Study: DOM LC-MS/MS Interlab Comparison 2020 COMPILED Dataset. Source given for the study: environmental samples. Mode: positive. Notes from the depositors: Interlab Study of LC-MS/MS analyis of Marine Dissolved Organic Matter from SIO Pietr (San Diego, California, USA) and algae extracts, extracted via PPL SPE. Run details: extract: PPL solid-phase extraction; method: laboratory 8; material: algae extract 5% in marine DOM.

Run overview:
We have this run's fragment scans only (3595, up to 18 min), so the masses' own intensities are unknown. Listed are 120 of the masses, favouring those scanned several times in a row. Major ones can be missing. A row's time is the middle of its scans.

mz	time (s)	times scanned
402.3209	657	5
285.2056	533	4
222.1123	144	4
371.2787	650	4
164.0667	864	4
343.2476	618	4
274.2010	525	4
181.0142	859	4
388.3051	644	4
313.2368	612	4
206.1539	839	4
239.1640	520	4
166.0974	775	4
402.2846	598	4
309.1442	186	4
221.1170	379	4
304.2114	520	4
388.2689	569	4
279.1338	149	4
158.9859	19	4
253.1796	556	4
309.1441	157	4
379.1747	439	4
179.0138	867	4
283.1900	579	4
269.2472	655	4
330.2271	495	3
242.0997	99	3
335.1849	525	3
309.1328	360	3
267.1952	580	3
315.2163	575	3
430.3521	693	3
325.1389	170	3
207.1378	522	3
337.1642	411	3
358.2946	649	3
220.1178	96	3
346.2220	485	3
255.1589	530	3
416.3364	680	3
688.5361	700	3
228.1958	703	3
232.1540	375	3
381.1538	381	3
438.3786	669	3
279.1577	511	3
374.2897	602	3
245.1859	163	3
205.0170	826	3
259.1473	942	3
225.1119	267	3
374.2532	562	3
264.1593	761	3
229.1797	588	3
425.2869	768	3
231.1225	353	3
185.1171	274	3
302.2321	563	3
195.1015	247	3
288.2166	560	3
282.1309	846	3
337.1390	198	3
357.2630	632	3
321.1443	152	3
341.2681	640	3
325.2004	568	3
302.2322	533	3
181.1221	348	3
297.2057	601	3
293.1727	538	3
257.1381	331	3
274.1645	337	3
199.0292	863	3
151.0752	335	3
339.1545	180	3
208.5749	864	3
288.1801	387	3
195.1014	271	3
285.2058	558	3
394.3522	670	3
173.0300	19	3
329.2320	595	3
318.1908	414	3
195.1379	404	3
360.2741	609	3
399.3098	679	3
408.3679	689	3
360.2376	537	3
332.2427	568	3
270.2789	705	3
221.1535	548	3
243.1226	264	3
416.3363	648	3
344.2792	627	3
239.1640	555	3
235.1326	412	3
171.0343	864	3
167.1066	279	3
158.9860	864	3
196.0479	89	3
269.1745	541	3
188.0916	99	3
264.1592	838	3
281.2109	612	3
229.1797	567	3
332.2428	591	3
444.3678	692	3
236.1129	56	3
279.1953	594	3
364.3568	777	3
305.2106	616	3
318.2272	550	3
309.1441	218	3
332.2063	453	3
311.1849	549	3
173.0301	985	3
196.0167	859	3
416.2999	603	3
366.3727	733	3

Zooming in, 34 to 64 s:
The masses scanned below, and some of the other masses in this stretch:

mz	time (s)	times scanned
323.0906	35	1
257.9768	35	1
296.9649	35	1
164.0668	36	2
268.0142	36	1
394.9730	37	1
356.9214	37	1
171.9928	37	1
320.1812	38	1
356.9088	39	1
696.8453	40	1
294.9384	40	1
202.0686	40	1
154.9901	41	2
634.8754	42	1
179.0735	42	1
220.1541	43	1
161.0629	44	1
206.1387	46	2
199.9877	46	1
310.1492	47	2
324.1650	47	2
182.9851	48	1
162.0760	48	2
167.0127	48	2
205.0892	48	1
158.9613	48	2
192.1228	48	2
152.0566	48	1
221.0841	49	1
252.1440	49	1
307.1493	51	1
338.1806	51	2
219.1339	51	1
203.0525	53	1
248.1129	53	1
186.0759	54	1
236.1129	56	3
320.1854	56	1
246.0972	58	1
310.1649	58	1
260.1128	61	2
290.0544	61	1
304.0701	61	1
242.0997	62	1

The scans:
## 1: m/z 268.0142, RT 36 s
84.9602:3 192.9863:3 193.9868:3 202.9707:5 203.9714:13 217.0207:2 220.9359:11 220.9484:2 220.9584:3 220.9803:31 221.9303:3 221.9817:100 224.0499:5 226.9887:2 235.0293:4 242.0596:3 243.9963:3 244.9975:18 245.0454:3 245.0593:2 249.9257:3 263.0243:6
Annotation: Likely inorganic or metal-containing ion.

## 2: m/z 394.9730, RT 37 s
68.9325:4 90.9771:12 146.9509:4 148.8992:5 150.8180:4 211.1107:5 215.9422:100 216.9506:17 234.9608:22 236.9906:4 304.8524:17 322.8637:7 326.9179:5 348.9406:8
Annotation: Likely inorganic or metal-containing ion.

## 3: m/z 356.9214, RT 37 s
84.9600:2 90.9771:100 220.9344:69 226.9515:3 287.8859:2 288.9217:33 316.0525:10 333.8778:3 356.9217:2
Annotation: Likely inorganic or metal-containing ion.

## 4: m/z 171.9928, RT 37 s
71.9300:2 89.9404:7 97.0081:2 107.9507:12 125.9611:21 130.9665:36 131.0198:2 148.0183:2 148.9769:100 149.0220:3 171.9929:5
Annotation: Likely inorganic or metal-containing ion.

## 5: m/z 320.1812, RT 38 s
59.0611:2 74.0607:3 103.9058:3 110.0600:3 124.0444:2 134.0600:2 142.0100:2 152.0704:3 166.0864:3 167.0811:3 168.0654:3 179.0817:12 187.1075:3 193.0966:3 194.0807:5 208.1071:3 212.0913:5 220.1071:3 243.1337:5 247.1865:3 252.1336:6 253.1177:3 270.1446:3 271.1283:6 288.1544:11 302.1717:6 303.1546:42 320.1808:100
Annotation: Tentative composition C13H26N3O6+.

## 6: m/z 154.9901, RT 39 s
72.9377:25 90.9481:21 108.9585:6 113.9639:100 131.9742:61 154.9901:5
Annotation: Likely inorganic or metal-containing ion.

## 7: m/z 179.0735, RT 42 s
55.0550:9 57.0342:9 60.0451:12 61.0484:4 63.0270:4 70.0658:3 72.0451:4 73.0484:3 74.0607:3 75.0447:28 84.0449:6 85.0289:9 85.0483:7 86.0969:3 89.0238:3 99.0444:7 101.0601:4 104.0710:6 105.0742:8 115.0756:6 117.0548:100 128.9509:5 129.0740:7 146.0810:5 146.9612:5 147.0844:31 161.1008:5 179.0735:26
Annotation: Ion C7H15O3S+, likely [M]+ of C7H15O3S; structure open.
Peak assignments:
- 55.0550: C4H7+
- 57.0342: C3H5O+
- 75.0447: C3H7O2+
- 85.0289: C4H5O2+
- 99.0444: C5H7O2+
- 105.0742: C5H13S+ loss of C2H2O3
- 115.0756: C6H11O2+ loss of CH4OS
- 117.0548: C5H9O3+ loss of C2H6S
- 179.0735: C7H15O3S+ precursor

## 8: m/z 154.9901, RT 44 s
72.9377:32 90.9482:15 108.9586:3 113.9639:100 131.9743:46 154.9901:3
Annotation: Likely inorganic or metal-containing ion.

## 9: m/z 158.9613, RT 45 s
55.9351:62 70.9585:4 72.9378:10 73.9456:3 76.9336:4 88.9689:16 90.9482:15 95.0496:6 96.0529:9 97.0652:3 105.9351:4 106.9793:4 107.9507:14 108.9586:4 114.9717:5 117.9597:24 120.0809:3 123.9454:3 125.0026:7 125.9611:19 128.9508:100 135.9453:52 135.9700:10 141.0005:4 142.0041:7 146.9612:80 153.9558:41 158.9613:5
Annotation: Likely salt cluster ion.

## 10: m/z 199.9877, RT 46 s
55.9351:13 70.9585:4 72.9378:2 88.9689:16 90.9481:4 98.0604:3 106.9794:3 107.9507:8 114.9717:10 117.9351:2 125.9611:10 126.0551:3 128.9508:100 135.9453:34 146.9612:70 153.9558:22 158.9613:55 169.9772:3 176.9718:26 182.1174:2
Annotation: Likely inorganic or metal-containing ion.

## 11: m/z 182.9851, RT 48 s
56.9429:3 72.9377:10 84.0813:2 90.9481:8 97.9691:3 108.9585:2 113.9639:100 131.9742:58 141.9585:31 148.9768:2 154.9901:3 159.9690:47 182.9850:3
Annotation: Likely inorganic or metal-containing ion.

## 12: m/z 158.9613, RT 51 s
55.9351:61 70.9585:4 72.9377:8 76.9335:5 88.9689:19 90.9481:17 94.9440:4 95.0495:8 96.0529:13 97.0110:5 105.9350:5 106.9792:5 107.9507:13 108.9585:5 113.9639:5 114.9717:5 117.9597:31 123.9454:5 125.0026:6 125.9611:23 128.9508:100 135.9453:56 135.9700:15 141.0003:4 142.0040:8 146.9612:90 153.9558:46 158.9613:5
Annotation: Likely inorganic or metal-containing ion.

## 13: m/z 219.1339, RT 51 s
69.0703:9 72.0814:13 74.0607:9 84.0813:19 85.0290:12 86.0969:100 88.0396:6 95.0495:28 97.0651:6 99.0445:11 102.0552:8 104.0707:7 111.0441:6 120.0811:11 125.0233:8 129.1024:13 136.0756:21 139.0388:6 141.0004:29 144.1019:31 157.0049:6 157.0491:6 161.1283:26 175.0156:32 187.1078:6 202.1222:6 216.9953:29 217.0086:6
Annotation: Ion C9H19N2O4+, likely [M+H]+ of C9H18N2O4; structure open.
Peak assignments:
- 69.0703: C5H9+
- 72.0814: C4H10N+
- 74.0607: C3H8NO+
- 84.0813: C5H10N+
- 85.0290: C4H5O2+
- 86.0969: C5H12N+
- 88.0396: C3H6NO2+
- 95.0495: C6H7O+
- 97.0651: C6H9O+
- 99.0445: C5H7O2+
- 102.0552: C4H8NO2+
- 104.0707: C4H10NO2+
- 111.0441: C6H7O2+
- 120.0811: C8H10N+
- 129.1024: C6H13N2O+ loss of C3H6O3
- 136.0756: C8H10NO+
- 144.1019: C7H14NO2+ loss of C2H5NO2
- 161.1283: C7H17N2O2+ loss of C2H2O2
- 187.1078: C8H15N2O3+ loss of CH4O

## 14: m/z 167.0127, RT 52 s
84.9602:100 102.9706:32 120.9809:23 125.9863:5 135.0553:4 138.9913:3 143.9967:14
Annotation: Likely inorganic or metal-containing ion.

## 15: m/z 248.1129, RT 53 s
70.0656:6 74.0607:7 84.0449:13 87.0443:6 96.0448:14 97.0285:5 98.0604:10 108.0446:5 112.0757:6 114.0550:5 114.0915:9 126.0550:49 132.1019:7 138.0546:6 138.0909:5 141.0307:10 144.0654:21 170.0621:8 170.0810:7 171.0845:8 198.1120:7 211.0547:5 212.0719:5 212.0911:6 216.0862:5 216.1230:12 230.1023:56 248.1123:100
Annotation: The ion is C10H18NO6+.
Peak assignments:
- 70.0656: C4H8N+
- 74.0607: C3H8NO+
- 84.0449: C4H6NO+
- 87.0443: C4H7O2+
- 96.0448: C5H6NO+
- 97.0285: C5H5O2+
- 98.0604: C5H8NO+
- 108.0446: C6H6NO+
- 112.0757: C6H10NO+
- 114.0550: C5H8NO2+
- 114.0915: C6H12NO+
- 126.0550: C6H8NO2+
- 132.1019: C6H14NO2+
- 138.0546: C7H8NO2+
- 138.0909: C8H12NO+
- 144.0654: C6H10NO3+
- 170.0810: C8H12NO3+ loss of C2H6O3
- 212.0911: C10H14NO4+ loss of 2 H2O
- 216.0862: C9H14NO5+ loss of CH4O
- 230.1023: C10H16NO5+ loss of H2O
- 248.1123: C10H18NO6+ precursor

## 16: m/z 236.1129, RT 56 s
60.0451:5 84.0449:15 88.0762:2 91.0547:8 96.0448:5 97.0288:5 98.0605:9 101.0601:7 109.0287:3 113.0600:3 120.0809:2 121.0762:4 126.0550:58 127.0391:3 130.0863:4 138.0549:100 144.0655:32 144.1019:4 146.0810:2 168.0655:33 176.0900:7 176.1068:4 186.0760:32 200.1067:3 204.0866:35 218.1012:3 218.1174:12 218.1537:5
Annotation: [M+H]+ of C9H17NO6; probably Methyl 2-acetamido-2-deoxy-glucopyranoside, COC1OC(CO)C(O)C(O)C1NC(C)=O or a near isomer. Likely class: Organooxygen compounds.
Peak assignments:
- 60.0451: C2H6NO+
- 84.0449: C4H6NO+
- 91.0547: C7H7+
- 96.0448: C5H6NO+
- 97.0288: C5H5O2+
- 98.0605: C5H8NO+
- 101.0601: C5H9O2+
- 126.0550: C6H8NO2+
- 138.0549: C7H8NO2+
- 144.0655: C6H10NO3+ loss of C3H8O3
- 168.0655: C8H10NO3+
- 186.0760: C8H12NO4+
- 204.0866: C8H14NO5+ loss of CH4O

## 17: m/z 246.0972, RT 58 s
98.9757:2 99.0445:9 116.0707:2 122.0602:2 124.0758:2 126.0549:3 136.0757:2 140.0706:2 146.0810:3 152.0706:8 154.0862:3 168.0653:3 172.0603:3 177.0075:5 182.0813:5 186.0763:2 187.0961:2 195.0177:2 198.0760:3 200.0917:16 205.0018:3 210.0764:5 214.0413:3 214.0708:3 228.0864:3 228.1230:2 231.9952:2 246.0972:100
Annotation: Ion C10H16NO6+, likely [M+H]+ of C10H15NO6; structure open. Likely class: Carboxylic acids and derivatives.
Structure candidates for C10H15NO6 [M+H]+, most likely first:
- 0.53 Mycosporine glycine, COC1=C(NCC(=O)O)CC(O)(CO)CC1=O
- 0.47 other
Peak assignments:
- 99.0445: C5H7O2+
- 116.0707: C5H10NO2+
- 122.0602: C7H8NO+
- 124.0758: C7H10NO+
- 126.0549: C6H8NO2+
- 136.0757: C8H10NO+
- 140.0706: C7H10NO2+
- 146.0810: C6H12NO3+
- 152.0706: C8H10NO2+ loss of C2H6O4
- 154.0862: C8H12NO2+ loss of C2H4O4
- 168.0653: C8H10NO3+ loss of C2H6O3
- 172.0603: C7H10NO4+ loss of C3H6O2
- 182.0813: C9H12NO3+ loss of CH2O2 + H2O
- 186.0763: C8H12NO4+ loss of C2H4O2
- 187.0961: C9H15O4+ loss of CHNO2
- 198.0760: C9H12NO4+ loss of CH4O2
- 200.0917: C9H14NO4+ loss of CH2O2
- 210.0764: C10H12NO4+ loss of 2 H2O
- 214.0708: C9H12NO5+ loss of CH4O
- 228.0864: C10H14NO5+ loss of H2O
- 246.0972: C10H16NO6+ precursor

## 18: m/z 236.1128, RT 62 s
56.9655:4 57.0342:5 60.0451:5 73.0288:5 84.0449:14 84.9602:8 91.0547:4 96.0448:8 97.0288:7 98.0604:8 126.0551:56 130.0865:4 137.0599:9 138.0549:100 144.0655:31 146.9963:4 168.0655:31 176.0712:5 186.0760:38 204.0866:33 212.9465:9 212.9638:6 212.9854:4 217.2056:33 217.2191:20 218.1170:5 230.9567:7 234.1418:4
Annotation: [M+H]+ of C9H17NO6; probably Methyl 2-acetamido-2-deoxy-glucopyranoside, COC1OC(CO)C(O)C(O)C1NC(C)=O or a near isomer. Likely class: Organooxygen compounds.
Peak assignments:
- 57.0342: C3H5O+
- 60.0451: C2H6NO+
- 73.0288: C3H5O2+
- 84.0449: C4H6NO+
- 96.0448: C5H6NO+
- 97.0288: C5H5O2+
- 98.0604: C5H8NO+
- 126.0551: C6H8NO2+
- 137.0599: C8H9O2+
- 138.0549: C7H8NO2+
- 144.0655: C6H10NO3+ loss of C3H8O3
- 168.0655: C8H10NO3+
- 186.0760: C8H12NO4+
- 204.0866: C8H14NO5+ loss of CH4O

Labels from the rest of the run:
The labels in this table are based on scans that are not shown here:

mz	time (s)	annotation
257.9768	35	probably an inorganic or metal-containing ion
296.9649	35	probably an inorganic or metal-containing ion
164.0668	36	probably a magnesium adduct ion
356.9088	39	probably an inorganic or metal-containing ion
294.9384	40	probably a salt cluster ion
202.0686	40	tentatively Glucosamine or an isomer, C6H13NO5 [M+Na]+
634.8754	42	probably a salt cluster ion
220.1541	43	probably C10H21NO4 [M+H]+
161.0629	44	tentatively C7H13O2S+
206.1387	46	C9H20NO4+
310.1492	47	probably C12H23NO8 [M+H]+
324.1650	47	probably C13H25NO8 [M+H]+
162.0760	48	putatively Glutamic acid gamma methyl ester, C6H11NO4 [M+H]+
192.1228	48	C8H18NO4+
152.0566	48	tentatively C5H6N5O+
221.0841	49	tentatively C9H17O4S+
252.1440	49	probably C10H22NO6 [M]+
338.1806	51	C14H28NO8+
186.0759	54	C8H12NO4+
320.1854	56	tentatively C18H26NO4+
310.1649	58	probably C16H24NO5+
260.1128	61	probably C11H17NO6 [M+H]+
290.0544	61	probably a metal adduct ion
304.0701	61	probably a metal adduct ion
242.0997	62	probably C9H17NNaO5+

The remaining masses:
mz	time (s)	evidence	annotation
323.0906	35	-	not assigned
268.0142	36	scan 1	probably an inorganic or metal-containing ion
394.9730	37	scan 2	probably an inorganic or metal-containing ion
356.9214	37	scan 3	probably an inorganic or metal-containing ion
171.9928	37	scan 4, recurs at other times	probably an inorganic or metal-containing ion (perhaps background, or a peak's tail)
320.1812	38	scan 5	tentatively C13H26N3O6+
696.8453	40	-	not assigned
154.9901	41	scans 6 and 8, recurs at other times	probably an inorganic or metal-containing ion (perhaps background, or a peak's tail)
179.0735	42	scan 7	probably C7H15O3S [M]+
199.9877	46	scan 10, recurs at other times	probably an inorganic or metal-containing ion (perhaps background, or a peak's tail)
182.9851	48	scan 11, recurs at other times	probably an inorganic or metal-containing ion (perhaps background, or a peak's tail)
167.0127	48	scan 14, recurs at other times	probably an inorganic or metal-containing ion (perhaps background, or a peak's tail)
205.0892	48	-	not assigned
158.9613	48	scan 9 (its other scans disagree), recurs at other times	probably a salt cluster ion (perhaps background, or a peak's tail)
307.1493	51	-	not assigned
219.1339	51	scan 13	probably C9H18N2O4 [M+H]+
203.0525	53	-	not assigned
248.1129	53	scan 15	C10H18NO6+
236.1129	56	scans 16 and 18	likely Methyl 2-acetamido-2-deoxy-glucopyranoside or an isomer, C9H17NO6 [M+H]+
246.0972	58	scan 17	probably C10H15NO6 [M+H]+